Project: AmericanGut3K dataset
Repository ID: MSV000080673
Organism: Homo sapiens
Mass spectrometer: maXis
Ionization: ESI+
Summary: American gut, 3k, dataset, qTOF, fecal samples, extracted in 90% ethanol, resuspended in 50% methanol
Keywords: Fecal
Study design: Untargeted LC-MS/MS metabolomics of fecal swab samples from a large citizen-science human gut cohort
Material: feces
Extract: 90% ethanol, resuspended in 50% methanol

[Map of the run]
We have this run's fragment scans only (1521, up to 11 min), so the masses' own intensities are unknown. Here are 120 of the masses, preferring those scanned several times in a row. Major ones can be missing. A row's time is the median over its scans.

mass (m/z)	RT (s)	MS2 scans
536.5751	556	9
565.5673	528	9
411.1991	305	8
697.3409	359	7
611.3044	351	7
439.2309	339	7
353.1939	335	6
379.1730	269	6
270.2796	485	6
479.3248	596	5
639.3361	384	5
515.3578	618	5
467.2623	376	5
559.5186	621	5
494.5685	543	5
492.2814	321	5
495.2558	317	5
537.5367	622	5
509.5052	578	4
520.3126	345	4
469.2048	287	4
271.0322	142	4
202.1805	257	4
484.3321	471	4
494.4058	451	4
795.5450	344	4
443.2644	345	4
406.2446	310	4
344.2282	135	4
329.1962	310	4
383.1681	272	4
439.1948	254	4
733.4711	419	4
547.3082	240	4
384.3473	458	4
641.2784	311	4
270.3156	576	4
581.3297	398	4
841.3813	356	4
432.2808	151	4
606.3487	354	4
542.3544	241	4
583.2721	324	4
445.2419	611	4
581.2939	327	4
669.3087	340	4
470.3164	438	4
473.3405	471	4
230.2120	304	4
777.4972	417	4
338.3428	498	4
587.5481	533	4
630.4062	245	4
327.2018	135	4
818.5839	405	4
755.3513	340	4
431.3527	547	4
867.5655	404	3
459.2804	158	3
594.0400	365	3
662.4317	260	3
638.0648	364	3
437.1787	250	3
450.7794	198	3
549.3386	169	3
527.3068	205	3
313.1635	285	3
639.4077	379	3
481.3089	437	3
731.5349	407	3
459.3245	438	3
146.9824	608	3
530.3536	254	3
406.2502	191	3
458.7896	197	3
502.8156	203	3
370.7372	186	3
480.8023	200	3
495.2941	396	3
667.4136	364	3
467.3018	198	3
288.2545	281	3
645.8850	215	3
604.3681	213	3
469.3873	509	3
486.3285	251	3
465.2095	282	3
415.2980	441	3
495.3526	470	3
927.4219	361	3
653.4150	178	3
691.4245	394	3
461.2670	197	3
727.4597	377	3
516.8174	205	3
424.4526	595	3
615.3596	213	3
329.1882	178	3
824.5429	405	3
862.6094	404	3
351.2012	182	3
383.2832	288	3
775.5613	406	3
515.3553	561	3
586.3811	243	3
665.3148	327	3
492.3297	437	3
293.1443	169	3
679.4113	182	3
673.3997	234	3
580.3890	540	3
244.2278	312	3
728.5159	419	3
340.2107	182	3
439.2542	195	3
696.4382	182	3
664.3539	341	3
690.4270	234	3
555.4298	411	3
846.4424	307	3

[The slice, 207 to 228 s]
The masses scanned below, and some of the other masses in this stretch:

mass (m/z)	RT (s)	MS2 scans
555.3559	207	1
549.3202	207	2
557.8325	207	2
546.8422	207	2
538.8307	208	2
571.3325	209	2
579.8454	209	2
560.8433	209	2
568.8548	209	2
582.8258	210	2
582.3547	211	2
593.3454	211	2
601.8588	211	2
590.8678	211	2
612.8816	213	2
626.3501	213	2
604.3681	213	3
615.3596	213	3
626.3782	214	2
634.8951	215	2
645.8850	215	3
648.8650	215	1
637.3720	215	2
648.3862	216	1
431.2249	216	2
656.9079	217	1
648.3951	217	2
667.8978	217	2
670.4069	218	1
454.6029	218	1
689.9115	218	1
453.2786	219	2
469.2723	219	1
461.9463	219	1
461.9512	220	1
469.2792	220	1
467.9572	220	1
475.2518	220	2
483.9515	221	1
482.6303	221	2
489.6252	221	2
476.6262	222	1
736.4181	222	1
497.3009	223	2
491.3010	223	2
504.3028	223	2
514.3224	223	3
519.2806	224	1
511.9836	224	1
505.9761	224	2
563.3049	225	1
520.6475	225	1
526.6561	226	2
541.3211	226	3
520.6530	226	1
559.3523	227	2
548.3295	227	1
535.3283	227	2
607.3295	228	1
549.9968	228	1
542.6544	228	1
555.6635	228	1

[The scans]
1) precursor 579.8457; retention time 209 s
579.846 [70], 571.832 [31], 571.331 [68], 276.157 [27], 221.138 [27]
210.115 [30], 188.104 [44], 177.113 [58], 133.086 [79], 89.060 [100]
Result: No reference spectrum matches. No confident formula. Low-mass fragments fit 89.060 C4H9O2+.

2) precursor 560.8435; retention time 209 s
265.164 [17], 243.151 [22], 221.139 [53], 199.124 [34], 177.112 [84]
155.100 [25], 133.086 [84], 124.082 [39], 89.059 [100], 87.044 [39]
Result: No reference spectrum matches. No confident formula. Low-mass fragments fit 89.059 C4H9O2+, 87.044 C4H7O2+.

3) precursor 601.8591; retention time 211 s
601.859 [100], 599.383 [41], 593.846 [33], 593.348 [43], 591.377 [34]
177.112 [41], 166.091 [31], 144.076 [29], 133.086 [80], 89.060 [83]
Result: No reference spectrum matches. No confident formula. Low-mass fragments fit 89.060 C4H9O2+.

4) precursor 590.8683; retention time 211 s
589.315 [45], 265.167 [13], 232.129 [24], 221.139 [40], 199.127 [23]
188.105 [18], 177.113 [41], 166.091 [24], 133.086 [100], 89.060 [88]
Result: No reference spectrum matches. No confident formula. Low-mass fragments fit 89.060 C4H9O2+.

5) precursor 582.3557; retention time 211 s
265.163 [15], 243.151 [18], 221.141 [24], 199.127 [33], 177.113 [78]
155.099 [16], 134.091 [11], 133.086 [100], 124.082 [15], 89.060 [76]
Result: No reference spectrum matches. No confident formula. Low-mass fragments fit 89.060 C4H9O2+.

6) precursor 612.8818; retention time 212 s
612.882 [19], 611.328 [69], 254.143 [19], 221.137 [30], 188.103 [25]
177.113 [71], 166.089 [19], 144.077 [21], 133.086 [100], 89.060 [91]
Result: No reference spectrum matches. No confident formula. Low-mass fragments fit 89.060 C4H9O2+.

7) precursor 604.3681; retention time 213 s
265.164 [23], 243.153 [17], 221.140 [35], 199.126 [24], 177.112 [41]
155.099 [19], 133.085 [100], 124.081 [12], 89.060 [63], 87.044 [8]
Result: Tentative composition C30H54NO11+. A better scan would help confirm this. Estimated probability 0.88.
Assigned peaks: 87.044: C4H7O2+ | 89.060: C4H9O2+ | 177.112: C8H17O4+ | 221.140: C13H19NO2+• | 265.164: C12H25O6+

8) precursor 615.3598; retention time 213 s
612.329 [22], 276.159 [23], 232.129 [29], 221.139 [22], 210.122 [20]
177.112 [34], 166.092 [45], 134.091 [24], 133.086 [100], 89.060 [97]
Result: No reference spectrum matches. No confident formula. Low-mass fragments fit 89.060 C4H9O2+.

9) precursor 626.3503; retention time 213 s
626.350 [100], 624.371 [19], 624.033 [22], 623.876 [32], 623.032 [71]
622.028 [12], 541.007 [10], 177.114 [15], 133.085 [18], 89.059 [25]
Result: Tentative composition C30H53NNaO11+. This ion alone may not settle the call.

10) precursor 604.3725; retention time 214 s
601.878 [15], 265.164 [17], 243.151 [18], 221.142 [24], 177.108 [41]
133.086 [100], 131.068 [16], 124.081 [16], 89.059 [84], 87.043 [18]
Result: Tentative composition C30H54NO11+. A better scan would help confirm this. Estimated probability 0.80.
Assigned peaks: 87.043: C4H7O2+ | 89.059: C4H9O2+ | 221.142: C13H19NO2+• | 265.164: C12H25O6+

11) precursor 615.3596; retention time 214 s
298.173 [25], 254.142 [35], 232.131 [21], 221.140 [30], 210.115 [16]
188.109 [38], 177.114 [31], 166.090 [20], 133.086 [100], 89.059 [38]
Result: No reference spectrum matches. No confident formula. Low-mass fragments fit 89.059 C4H9O2+.

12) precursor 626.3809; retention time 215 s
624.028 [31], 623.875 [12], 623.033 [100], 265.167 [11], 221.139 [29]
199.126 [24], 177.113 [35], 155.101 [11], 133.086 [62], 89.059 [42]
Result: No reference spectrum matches. No confident formula. Low-mass fragments fit 89.059 C4H9O2+.

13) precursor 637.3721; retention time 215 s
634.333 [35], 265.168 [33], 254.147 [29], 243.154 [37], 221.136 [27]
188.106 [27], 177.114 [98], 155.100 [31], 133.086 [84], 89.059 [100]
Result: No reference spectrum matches. No confident formula. Low-mass fragments fit 89.059 C4H9O2+.

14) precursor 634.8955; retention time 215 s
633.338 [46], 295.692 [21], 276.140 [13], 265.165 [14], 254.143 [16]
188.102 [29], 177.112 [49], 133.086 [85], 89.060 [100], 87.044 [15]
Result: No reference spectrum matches. No confident formula. Low-mass fragments fit 89.060 C4H9O2+, 87.044 C4H7O2+.

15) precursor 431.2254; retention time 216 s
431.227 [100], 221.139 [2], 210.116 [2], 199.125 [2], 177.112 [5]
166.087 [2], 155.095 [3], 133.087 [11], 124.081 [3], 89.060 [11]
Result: Tentative composition C19H36NaO9+. This ion alone may not settle the call.

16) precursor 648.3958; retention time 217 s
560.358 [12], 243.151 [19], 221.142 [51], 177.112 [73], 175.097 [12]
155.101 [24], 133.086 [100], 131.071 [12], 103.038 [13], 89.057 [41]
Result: Tentative composition C32H58NO12+. Estimated probability 0.71.
Assigned peaks: 103.038: C4H7O3+ | 131.071: C6H11O3+ | 175.097: C8H15O4+ | 177.112: C8H17O4+ | 221.142: C13H19NO2+•

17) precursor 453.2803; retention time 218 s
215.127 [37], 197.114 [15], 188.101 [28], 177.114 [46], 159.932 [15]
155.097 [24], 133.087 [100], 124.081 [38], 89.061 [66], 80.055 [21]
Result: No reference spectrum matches. No confident formula.

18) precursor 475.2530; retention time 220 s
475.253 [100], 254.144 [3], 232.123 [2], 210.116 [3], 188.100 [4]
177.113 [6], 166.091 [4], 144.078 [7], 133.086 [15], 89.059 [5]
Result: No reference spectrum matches. No confident formula. Low-mass fragments fit 89.059 C4H9O2+.

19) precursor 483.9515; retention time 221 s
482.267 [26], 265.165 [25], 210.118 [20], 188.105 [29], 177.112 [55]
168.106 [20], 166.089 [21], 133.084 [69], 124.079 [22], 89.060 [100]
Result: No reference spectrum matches. No confident formula. Low-mass fragments fit 89.060 C4H9O2+.

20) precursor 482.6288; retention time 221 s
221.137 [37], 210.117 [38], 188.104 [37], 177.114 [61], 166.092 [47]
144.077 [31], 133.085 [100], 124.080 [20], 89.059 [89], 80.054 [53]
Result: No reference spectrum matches. No confident formula. Low-mass fragments fit 89.059 C4H9O2+.

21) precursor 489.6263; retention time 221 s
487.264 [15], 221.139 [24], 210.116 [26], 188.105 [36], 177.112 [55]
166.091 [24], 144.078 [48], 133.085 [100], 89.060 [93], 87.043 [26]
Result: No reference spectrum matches. No confident formula. Low-mass fragments fit 89.060 C4H9O2+, 87.043 C4H7O2+.

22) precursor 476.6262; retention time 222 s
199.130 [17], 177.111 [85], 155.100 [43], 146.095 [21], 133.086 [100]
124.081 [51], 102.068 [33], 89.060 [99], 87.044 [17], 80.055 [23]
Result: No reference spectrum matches. No confident formula. Low-mass fragments fit 89.060 C4H9O2+, 87.044 C4H7O2+.

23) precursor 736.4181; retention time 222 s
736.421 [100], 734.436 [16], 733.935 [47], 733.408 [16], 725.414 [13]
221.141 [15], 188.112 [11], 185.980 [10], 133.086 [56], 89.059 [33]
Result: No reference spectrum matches. No confident formula. Low-mass fragments fit 89.059 C4H9O2+.

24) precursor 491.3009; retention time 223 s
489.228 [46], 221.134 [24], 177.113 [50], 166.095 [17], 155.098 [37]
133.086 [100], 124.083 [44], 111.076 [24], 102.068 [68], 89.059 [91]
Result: Tentative composition C28H43O7+. A better scan would help confirm this.

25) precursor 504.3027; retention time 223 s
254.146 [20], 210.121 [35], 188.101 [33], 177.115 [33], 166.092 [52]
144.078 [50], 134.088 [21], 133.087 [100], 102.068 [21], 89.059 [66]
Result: Tentative composition C21H46NO12+. A better scan would help confirm this.

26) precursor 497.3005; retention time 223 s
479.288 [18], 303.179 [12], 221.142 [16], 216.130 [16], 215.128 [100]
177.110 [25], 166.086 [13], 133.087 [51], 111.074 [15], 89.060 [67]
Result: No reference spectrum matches. No confident formula. Neutral losses: H2O to 479.288. Low-mass fragments fit 89.060 C4H9O2+.

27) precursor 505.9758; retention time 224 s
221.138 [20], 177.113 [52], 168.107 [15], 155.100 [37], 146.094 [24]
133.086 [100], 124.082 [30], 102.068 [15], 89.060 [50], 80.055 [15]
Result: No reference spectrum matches. No confident formula. Low-mass fragments fit 89.060 C4H9O2+.

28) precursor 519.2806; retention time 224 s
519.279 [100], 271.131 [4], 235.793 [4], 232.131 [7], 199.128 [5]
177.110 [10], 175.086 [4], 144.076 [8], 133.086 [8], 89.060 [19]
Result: Tentative composition C25H43O11+. A better scan would help confirm this.

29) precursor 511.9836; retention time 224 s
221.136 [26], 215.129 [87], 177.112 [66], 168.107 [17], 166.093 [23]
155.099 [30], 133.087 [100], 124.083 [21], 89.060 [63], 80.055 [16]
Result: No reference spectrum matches. No confident formula. Low-mass fragments fit 89.060 C4H9O2+.

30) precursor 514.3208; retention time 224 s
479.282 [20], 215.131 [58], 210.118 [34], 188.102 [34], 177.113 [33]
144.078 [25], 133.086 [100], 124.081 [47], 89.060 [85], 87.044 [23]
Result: Composition C23H48NO11+; not identified further. A better scan would help confirm this. Estimated probability 0.93.
Assigned peaks: 87.044: C4H7O2+ | 89.060: C4H9O2+ | 215.131: C14H17NO+• | 479.282: C23H43O10+ (H2O + NH3 lost)

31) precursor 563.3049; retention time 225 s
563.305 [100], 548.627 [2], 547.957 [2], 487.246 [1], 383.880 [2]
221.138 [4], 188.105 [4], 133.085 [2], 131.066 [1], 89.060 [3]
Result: Tentative composition C27H47O12+. A better scan would help confirm this.

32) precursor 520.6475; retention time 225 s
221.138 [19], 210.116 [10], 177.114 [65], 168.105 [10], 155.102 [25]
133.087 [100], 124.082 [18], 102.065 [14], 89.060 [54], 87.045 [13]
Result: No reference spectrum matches. No confident formula. Low-mass fragments fit 89.060 C4H9O2+, 87.045 C4H7O2+.

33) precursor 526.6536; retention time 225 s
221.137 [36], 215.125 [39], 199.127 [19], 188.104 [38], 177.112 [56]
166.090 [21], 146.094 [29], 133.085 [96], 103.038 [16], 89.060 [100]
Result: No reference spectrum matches. No confident formula. Low-mass fragments fit 103.038 C4H7O3+, 89.060 C4H9O2+.

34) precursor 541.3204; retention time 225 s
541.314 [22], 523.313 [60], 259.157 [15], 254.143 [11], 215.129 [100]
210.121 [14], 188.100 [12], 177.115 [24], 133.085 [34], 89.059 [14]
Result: Tentative composition C25H49O12+. A better scan would help confirm this.

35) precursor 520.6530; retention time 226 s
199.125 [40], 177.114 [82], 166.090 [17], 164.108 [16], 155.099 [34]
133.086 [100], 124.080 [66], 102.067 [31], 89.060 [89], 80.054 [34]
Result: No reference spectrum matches. No confident formula. Low-mass fragments fit 164.108 C10H14NO+, 89.060 C4H9O2+.

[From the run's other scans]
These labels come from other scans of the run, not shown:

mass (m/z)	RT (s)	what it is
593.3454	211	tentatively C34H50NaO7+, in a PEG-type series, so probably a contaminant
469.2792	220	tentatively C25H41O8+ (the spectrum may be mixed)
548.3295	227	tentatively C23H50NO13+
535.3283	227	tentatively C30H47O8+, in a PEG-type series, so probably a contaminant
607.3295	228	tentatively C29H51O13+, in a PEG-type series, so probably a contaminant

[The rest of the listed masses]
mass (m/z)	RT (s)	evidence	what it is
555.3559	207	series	likely an ethoxylated polymer, in a series with steps of C2H4O
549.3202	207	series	likely an ethoxylated polymer, in a series with steps of C2H4O
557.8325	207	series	likely an ethoxylated polymer, in a series with steps of C2H4O
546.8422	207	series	likely an ethoxylated polymer, in a series with steps of C2H4O
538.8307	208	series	likely an ethoxylated polymer, in a series with steps of C2H4O
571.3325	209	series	likely an ethoxylated polymer, in a series with steps of C2H4O
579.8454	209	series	likely an ethoxylated polymer, in a series with steps of C2H4O
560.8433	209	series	likely an ethoxylated polymer, in a series with steps of C2H4O
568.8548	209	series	likely an ethoxylated polymer, in a series with steps of C2H4O
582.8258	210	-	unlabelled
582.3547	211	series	likely an ethoxylated polymer, in a series with steps of C2H4O
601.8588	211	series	likely an ethoxylated polymer, in a series with steps of C2H4O
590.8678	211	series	likely an ethoxylated polymer, in a series with steps of C2H4O
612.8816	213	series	likely an ethoxylated polymer, in a series with steps of C2H4O
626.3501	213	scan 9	tentatively C30H53NNaO11+
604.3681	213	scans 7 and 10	tentatively C30H54NO11+, in a PEG-type series, so probably a contaminant
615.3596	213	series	likely an ethoxylated polymer, in a series with steps of C2H4O
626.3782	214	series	likely an ethoxylated polymer, in a series with steps of C2H4O
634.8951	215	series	likely an ethoxylated polymer, in a series with steps of C2H4O
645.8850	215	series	likely an ethoxylated polymer, in a series with steps of C2H4O
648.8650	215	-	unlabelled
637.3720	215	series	likely an ethoxylated polymer, in a series with steps of C2H4O
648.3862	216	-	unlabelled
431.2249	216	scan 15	tentatively C19H36NaO9+, in a PEG-type series, so probably a contaminant
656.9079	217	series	likely an ethoxylated polymer, in a series with steps of C2H4O
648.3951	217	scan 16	tentatively C32H58NO12+, in a PEG-type series, so probably a contaminant
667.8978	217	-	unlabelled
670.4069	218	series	likely an ethoxylated polymer, in a series with steps of C2H4O
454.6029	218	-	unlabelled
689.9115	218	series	likely an ethoxylated polymer, in a series with steps of C2H4O
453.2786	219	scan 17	unlabelled
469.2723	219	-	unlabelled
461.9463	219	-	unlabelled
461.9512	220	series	likely an ethoxylated polymer, in a series with steps of C2H4O
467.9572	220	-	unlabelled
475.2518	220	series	likely an ethoxylated polymer, in a series with steps of C2H4O
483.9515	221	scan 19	unlabelled
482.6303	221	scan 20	unlabelled
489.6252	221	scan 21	unlabelled
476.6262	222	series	likely an ethoxylated polymer, in a series with steps of C2H4O
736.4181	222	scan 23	unlabelled
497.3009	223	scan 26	unlabelled
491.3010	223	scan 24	tentatively C28H43O7+, in a PEG-type series, so probably a contaminant
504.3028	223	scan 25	tentatively C21H46NO12+
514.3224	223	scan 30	probably C23H48NO11+
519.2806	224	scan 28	tentatively C25H43O11+, in a PEG-type series, so probably a contaminant
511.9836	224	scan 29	unlabelled
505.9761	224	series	likely an ethoxylated polymer, in a series with steps of C2H4O
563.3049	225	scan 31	tentatively C27H47O12+, in a PEG-type series, so probably a contaminant
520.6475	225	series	likely an ethoxylated polymer, in a series with steps of C2H4O
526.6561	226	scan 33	unlabelled
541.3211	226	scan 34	tentatively C25H49O12+
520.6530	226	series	likely an ethoxylated polymer, in a series with steps of C2H4O
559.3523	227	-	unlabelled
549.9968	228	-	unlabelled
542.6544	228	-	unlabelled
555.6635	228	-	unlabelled